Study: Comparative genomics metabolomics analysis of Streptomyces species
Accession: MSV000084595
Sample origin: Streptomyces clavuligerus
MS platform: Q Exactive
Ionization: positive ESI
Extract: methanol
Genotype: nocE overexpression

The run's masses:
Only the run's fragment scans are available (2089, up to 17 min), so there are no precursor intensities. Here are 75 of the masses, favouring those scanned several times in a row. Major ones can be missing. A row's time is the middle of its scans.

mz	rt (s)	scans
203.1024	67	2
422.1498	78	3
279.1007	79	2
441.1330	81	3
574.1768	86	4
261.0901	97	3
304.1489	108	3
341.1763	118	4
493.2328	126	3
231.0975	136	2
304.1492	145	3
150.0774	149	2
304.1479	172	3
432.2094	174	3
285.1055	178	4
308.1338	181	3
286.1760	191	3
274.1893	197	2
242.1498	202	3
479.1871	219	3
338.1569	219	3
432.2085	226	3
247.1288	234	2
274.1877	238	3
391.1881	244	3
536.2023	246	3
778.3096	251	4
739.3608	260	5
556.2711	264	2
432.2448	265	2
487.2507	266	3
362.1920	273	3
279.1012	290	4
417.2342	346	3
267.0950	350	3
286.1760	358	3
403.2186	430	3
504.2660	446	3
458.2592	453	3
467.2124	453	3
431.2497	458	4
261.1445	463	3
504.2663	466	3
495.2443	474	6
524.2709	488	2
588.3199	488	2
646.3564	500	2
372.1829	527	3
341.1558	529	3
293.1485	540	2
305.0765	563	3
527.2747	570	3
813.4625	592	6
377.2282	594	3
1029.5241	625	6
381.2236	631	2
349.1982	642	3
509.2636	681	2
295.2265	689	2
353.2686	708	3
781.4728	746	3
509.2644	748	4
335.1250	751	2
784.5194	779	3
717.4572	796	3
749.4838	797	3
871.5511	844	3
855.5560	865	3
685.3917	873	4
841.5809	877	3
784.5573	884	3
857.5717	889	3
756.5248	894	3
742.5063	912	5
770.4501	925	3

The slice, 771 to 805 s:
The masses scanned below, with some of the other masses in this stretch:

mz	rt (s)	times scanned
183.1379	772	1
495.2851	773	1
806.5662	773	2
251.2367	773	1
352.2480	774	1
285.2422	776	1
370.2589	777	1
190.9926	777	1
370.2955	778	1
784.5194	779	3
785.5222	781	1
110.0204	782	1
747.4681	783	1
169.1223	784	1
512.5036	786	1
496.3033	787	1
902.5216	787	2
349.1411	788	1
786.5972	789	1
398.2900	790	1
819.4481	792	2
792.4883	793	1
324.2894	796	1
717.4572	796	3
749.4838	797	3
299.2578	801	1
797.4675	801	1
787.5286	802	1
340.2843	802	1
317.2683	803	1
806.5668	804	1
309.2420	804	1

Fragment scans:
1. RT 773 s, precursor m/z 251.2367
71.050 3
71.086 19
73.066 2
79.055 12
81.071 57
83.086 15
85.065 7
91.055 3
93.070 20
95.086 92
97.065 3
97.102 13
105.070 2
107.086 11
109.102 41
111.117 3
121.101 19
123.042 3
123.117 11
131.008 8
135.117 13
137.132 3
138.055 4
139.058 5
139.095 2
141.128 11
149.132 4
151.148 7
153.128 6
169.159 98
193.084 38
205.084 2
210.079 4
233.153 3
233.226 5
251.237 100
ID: Composition C17H31O+; not identified further. Confidence 0.99.
Assigned peaks:
  m/z 251.237 C17H31O+ (precursor)
  m/z 233.226 C17H29+
  m/z 169.159 C11H21O+
  m/z 153.128 C10H17O+
  m/z 151.148 C11H19+
  m/z 141.128 C9H17O+
  m/z 135.117 C10H15+
  m/z 123.117 C9H15+
  m/z 121.101 C9H13+
  m/z 109.102 C8H13+
  m/z 107.086 C8H11+
  m/z 97.102 C7H13+
  m/z 95.086 C7H11+
  m/z 93.070 C7H9+
  m/z 85.065 C5H9O+
  m/z 83.086 C6H11+
  m/z 81.071 C6H9+
  m/z 79.055 C6H7+
  m/z 71.086 C5H11+

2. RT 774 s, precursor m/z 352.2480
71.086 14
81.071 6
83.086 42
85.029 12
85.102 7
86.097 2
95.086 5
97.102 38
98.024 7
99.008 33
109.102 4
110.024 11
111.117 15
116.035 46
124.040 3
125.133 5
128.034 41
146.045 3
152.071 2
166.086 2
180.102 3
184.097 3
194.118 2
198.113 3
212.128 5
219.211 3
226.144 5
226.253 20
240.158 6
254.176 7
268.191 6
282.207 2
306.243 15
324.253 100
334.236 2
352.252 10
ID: Composition C20H34NO4+; not identified further. Confidence 1.00.
Assigned peaks:
  m/z 352.252 C20H34NO4+ (precursor)
  m/z 324.253 C19H34NO3+
  m/z 306.243 C19H32NO2+
  m/z 268.191 C15H26NO3+
  m/z 254.176 C14H24NO3+
  m/z 226.144 C12H20NO3+
  m/z 212.128 C11H18NO3+
  m/z 128.034 C5H6NO3+
  m/z 125.133 C9H17+
  m/z 116.035 C4H6NO3+
  m/z 111.117 C8H15+
  m/z 110.024 C5H4NO2+
  m/z 99.008 C4H3O3+
  m/z 98.024 C4H4NO2+
  m/z 97.102 C7H13+
  m/z 95.086 C7H11+
  m/z 85.102 C6H13+
  m/z 85.029 C4H5O2+
  m/z 83.086 C6H11+
  m/z 81.071 C6H9+
  m/z 71.086 C5H11+

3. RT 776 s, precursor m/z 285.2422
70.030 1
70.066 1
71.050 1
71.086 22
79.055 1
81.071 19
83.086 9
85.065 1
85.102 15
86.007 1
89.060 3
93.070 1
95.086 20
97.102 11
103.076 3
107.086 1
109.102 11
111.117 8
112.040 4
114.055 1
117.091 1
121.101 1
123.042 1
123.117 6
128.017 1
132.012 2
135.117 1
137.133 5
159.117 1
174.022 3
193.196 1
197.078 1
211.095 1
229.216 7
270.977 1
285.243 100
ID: Composition C17H33O3+; not identified further. Confidence 1.00.
Assigned peaks:
  m/z 285.243 C17H33O3+ (precursor)
  m/z 229.216 C14H29O2+
  m/z 137.133 C10H17+
  m/z 123.117 C9H15+
  m/z 117.091 C6H13O2+
  m/z 111.117 C8H15+
  m/z 109.102 C8H13+
  m/z 107.086 C8H11+
  m/z 103.076 C5H11O2+
  m/z 97.102 C7H13+
  m/z 95.086 C7H11+
  m/z 85.102 C6H13+
  m/z 85.065 C5H9O+
  m/z 83.086 C6H11+
  m/z 81.071 C6H9+
  m/z 79.055 C6H7+
  m/z 71.086 C5H11+

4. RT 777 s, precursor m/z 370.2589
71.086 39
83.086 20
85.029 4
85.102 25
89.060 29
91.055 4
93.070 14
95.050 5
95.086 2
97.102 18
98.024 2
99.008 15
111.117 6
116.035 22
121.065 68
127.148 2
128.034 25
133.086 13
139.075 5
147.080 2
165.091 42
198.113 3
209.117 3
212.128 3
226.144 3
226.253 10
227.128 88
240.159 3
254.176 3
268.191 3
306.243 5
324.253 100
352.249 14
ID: Ion C20H36NO5+, likely [M+H]+ of C20H35NO5; structure open. Confidence 0.96.
Assigned peaks:
  m/z 352.249 C20H34NO4+
  m/z 324.253 C19H34NO3+
  m/z 306.243 C19H32NO2+
  m/z 227.128 C12H19O4+
  m/z 226.253 C15H32N+
  m/z 165.091 C10H13O2+
  m/z 139.075 C8H11O2+
  m/z 128.034 C5H6NO3+
  m/z 121.065 C8H9O+
  m/z 116.035 C4H6NO3+
  m/z 111.117 C8H15+
  m/z 99.008 C4H3O3+
  m/z 97.102 C7H13+
  m/z 95.050 C6H7O+
  m/z 93.070 C7H9+
  m/z 91.055 C7H7+
  m/z 85.102 C6H13+
  m/z 85.029 C4H5O2+
  m/z 83.086 C6H11+
  m/z 71.086 C5H11+

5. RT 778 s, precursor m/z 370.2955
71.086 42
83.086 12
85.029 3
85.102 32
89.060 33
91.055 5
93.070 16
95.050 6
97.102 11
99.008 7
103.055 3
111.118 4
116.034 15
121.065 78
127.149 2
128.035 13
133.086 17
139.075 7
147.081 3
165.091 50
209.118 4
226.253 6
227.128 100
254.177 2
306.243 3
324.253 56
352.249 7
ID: Composition C21H40NO4+; not identified further. Confidence 1.00. Likely class: Phenol ethers.
Assigned peaks:
  m/z 324.253 C19H34NO3+
  m/z 227.128 C12H19O4+
  m/z 226.253 C15H32N+
  m/z 165.091 C10H13O2+
  m/z 139.075 C8H11O2+
  m/z 121.065 C8H9O+
  m/z 99.008 C4H3O3+
  m/z 97.102 C7H13+
  m/z 95.050 C6H7O+
  m/z 93.070 C7H9+
  m/z 91.055 C7H7+
  m/z 85.102 C6H13+
  m/z 83.086 C6H11+
  m/z 71.086 C5H11+

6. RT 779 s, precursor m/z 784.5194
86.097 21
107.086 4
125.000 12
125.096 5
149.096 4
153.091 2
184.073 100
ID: Small ions: 125.096 C8H13O+, 86.097 C5H12N+. No confident formula. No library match.

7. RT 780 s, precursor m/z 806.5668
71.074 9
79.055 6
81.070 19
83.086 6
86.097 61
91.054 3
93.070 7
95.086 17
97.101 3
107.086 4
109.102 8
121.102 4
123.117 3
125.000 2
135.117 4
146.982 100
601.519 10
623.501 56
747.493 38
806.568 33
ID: Ion C44H82NNaO8P+, likely [M+Na]+ of C44H82NO8P; structure open. Confidence 0.82. Likely class: Glycerophospholipids.
Assigned peaks:
  m/z 806.568 C44H82NNaO8P+ (precursor)
  m/z 747.493 C41H73NaO8P+
  m/z 146.982 C2H5NaO4P+
  m/z 135.117 C10H15+
  m/z 121.102 C9H13+
  m/z 109.102 C8H13+
  m/z 107.086 C8H11+
  m/z 95.086 C7H11+
  m/z 93.070 C7H9+
  m/z 86.097 C5H12N+
  m/z 83.086 C6H11+
  m/z 81.070 C6H9+
  m/z 79.055 C6H7+

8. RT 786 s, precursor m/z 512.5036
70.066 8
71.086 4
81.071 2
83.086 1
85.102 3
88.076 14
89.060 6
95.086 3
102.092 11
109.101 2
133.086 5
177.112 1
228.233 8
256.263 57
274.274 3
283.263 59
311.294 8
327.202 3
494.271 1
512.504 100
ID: Composition C32H66NO3+; not identified further. Confidence 0.99.
Assigned peaks:
  m/z 512.504 C32H66NO3+ (precursor)
  m/z 311.294 C20H39O2+
  m/z 283.263 C18H35O2+
  m/z 274.274 C16H36NO2+
  m/z 256.263 C16H34NO+
  m/z 228.233 C14H30NO+
  m/z 102.092 C5H12NO+
  m/z 95.086 C7H11+
  m/z 88.076 C4H10NO+
  m/z 85.102 C6H13+
  m/z 71.086 C5H11+
  m/z 70.066 C4H8N+

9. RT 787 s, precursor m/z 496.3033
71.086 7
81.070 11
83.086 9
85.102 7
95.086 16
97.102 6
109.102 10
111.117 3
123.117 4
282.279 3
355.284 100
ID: Composition C23H47NO8P+; not identified further. Confidence 1.00. Likely class: Glycerophospholipids.
Assigned peaks:
  m/z 355.284 C21H39O4+
  m/z 109.102 C8H13+
  m/z 97.102 C7H13+
  m/z 95.086 C7H11+
  m/z 85.102 C6H13+
  m/z 83.086 C6H11+
  m/z 81.070 C6H9+
  m/z 71.086 C5H11+

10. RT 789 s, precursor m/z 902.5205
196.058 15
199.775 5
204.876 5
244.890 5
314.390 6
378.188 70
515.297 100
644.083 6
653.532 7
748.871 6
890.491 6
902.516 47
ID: Ion C47H77NNaO14+, likely [M+Na]+ of C47H77NO14; structure open. Confidence 0.74.
Assigned peaks:
  m/z 902.516 C47H77NNaO14+ (precursor)
  m/z 515.297 C28H44NaO7+
  m/z 196.058 C7H11NNaO4+

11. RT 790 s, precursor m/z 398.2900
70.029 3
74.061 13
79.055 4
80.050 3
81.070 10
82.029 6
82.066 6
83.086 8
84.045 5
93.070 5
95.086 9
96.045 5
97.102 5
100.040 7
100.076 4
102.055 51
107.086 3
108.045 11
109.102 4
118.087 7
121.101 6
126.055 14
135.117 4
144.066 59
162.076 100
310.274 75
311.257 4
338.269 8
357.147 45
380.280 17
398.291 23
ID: Ion C22H40NO5+, likely [M+H]+ of C22H39NO5; structure open. Confidence 0.73.
Assigned peaks:
  m/z 398.291 C22H40NO5+ (precursor)
  m/z 380.280 C22H38NO4+
  m/z 338.269 C20H36NO3+
  m/z 310.274 C19H36NO2+
  m/z 162.076 C6H12NO4+
  m/z 144.066 C6H10NO3+
  m/z 126.055 C6H8NO2+
  m/z 121.101 C9H13+
  m/z 118.087 C5H12NO2+
  m/z 108.045 C6H6NO+
  m/z 102.055 C4H8NO2+
  m/z 100.040 C4H6NO2+
  m/z 97.102 C7H13+
  m/z 96.045 C5H6NO+
  m/z 95.086 C7H11+
  m/z 93.070 C7H9+
  m/z 84.045 C4H6NO+
  m/z 83.086 C6H11+
  m/z 82.066 C5H8N+
  m/z 82.029 C4H4NO+
  m/z 81.070 C6H9+
  m/z 79.055 C6H7+
  m/z 74.061 C3H8NO+

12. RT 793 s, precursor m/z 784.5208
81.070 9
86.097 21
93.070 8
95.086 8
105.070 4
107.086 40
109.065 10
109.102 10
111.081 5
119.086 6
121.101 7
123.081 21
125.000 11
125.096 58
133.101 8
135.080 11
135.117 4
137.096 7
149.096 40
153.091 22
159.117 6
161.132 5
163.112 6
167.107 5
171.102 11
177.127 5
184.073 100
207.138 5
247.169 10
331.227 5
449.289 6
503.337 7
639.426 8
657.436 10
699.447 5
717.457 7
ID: Small ions: 171.102 C9H15O3+, 159.117 C12H15+, 149.096 C10H13O+, 137.096 C9H13O+, 135.080 C9H11O+, 133.101 C10H13+, 125.096 C8H13O+, 123.081 C8H11O+, 121.101 C9H13+, 119.086 C9H11+, 109.102 C8H13+, 109.065 C7H9O+, 107.086 C8H11+, 95.086 C7H11+, 93.070 C7H9+, 86.097 C5H12N+, 81.070 C6H9+. No confident formula. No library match.

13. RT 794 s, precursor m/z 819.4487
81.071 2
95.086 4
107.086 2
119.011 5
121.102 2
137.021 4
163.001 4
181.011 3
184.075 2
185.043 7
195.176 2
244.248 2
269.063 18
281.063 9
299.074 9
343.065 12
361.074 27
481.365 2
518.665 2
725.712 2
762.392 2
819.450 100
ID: Ion C42H68NaO14+, likely [M+Na]+ of C42H68O14; structure open. Confidence 0.96. Likely class: Prenol lipids.
Assigned peaks:
  m/z 819.450 C42H68NaO14+ (precursor)
  m/z 481.365 C30H50NaO3+
  m/z 361.074 C12H18NaO11+
  m/z 299.074 C11H16NaO8+
  m/z 281.063 C11H14NaO7+
  m/z 269.063 C10H14NaO7+
  m/z 185.043 C6H10NaO5+
  m/z 181.011 C6H6NaO5+
  m/z 163.001 C6H4NaO4+
  m/z 137.021 C5H6NaO3+
  m/z 121.102 C9H13+
  m/z 119.011 C5H4NaO2+
  m/z 107.086 C8H11+
  m/z 95.086 C7H11+
  m/z 81.071 C6H9+
Possible structures for C42H68O14 [M+Na]+ (probability):
  Soyasaponin III, CC1(C)CC(O)C2(C)CCC3(C)C(=CCC4C5(C)CCC(OC6OC(C(=O)O)C(O)C(O)C6OC6OC(CO)C(O)C(O)C6O)C(C)(CO)C5CCC43C)C2C1, p=0.47
  CC1(C)CCC2(CO)C(O)CC3(C)C(=CCC4C5(C)CCC(OC6OC(C(=O)O)C(O)C(O)C6OC6OC(CO)C(O)C(O)C6O)C(C)(C)C5CCC43C)C2C1, p=0.05
  CC1(C)CCC2(C(=O)O)CCC3(C)C(CCC4C5(C)CCCC(C)(OC6OC(C(=O)O)C(O)C(O)C6OC6OC(CO)C(O)C(O)C6O)C5CCC43C)C2(C)C1, p=0.04
  not listed, p=0.44

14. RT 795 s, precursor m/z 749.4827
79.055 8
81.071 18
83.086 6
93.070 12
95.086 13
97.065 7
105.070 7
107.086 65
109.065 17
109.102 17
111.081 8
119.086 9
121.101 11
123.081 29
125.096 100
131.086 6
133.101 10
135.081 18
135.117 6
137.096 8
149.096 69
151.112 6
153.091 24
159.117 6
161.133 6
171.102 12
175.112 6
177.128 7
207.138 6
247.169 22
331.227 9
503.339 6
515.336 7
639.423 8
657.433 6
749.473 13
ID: Composition C42H69O11+; not identified further. Confidence 0.96.
Assigned peaks:
  m/z 515.336 C31H47O6+
  m/z 503.339 C30H47O6+
  m/z 331.227 C21H31O3+
  m/z 247.169 C16H23O2+
  m/z 207.138 C13H19O2+
  m/z 177.128 C12H17O+
  m/z 175.112 C12H15O+
  m/z 171.102 C9H15O3+
  m/z 161.133 C12H17+
  m/z 159.117 C12H15+
  m/z 153.091 C9H13O2+
  m/z 151.112 C10H15O+
  m/z 149.096 C10H13O+
  m/z 137.096 C9H13O+
  m/z 135.117 C10H15+
  m/z 135.081 C9H11O+
  m/z 133.101 C10H13+
  m/z 131.086 C10H11+
  m/z 125.096 C8H13O+
  m/z 123.081 C8H11O+
  m/z 121.101 C9H13+
  m/z 119.086 C9H11+
  m/z 111.081 C7H11O+
  m/z 109.102 C8H13+
  m/z 109.065 C7H9O+
  m/z 107.086 C8H11+
  m/z 105.070 C8H9+
  m/z 97.065 C6H9O+
  m/z 95.086 C7H11+
  m/z 93.070 C7H9+
  m/z 83.086 C6H11+
  m/z 81.071 C6H9+
  m/z 79.055 C6H7+

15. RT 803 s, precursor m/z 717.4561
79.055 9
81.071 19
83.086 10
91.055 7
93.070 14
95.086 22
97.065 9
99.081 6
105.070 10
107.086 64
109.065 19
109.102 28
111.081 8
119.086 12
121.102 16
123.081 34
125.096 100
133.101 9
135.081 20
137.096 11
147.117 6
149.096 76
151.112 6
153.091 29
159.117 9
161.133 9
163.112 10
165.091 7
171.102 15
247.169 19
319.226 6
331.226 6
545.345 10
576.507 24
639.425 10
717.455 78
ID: Composition C41H65O10+; not identified further. Confidence 0.93.
Assigned peaks:
  m/z 717.455 C41H65O10+ (precursor)
  m/z 639.425 C39H59O7+
  m/z 331.226 C21H31O3+
  m/z 247.169 C16H23O2+
  m/z 171.102 C9H15O3+
  m/z 165.091 C10H13O2+
  m/z 163.112 C11H15O+
  m/z 161.133 C12H17+
  m/z 159.117 C12H15+
  m/z 153.091 C9H13O2+
  m/z 151.112 C10H15O+
  m/z 149.096 C10H13O+
  m/z 147.117 C11H15+
  m/z 137.096 C9H13O+
  m/z 135.081 C9H11O+
  m/z 133.101 C10H13+
  m/z 125.096 C8H13O+
  m/z 123.081 C8H11O+
  m/z 121.102 C9H13+
  m/z 119.086 C9H11+
  m/z 111.081 C7H11O+
  m/z 109.102 C8H13+
  m/z 109.065 C7H9O+
  m/z 107.086 C8H11+
  m/z 105.070 C8H9+
  m/z 99.081 C6H11O+
  m/z 97.065 C6H9O+
  m/z 95.086 C7H11+
  m/z 93.070 C7H9+
  m/z 91.055 C7H7+
  m/z 83.086 C6H11+
  m/z 81.071 C6H9+
  m/z 79.055 C6H7+

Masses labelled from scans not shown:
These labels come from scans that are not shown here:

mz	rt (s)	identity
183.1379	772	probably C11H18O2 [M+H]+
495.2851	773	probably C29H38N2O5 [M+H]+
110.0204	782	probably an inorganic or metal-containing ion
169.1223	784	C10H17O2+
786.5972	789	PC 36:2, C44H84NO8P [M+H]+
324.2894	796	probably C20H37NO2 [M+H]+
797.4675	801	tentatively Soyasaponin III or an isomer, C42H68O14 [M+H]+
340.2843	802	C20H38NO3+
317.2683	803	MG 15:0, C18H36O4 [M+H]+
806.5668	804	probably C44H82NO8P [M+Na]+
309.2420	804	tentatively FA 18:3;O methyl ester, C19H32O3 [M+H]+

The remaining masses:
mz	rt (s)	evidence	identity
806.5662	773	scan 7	probably C44H82NO8P [M+Na]+
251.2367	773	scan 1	C17H31O+
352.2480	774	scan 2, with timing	probably [M+H-H2O]+ of the molecule that gives 370.2589 (C20H35NO5)
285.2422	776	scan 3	C17H33O3+
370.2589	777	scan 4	probably C20H35NO5 [M+H]+
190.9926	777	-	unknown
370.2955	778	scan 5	C21H40NO4+
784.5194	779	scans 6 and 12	unknown
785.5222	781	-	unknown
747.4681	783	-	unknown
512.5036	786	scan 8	C32H66NO3+
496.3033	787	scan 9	C23H47NO8P+
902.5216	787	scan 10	probably C47H77NO14 [M+Na]+
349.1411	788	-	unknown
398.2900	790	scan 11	probably C22H39NO5 [M+H]+
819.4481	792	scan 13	probably C42H68O14 [M+Na]+
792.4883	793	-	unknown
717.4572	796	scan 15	C41H65O10+
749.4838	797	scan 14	C42H69O11+
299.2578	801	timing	probably [M+H-H2O]+ of the molecule that gives 317.2683 (MG 15:0)
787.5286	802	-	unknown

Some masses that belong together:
- At 777 s, 2 masses probably come from one molecule, C20H35NO5: 370.2589 [M+H]+ and 352.2480 [M+H-H2O]+.
- At 803 s, 2 masses probably come from one molecule, MG 15:0 (C18H36O4): 317.2683 [M+H]+ and 299.2578 [M+H-H2O]+.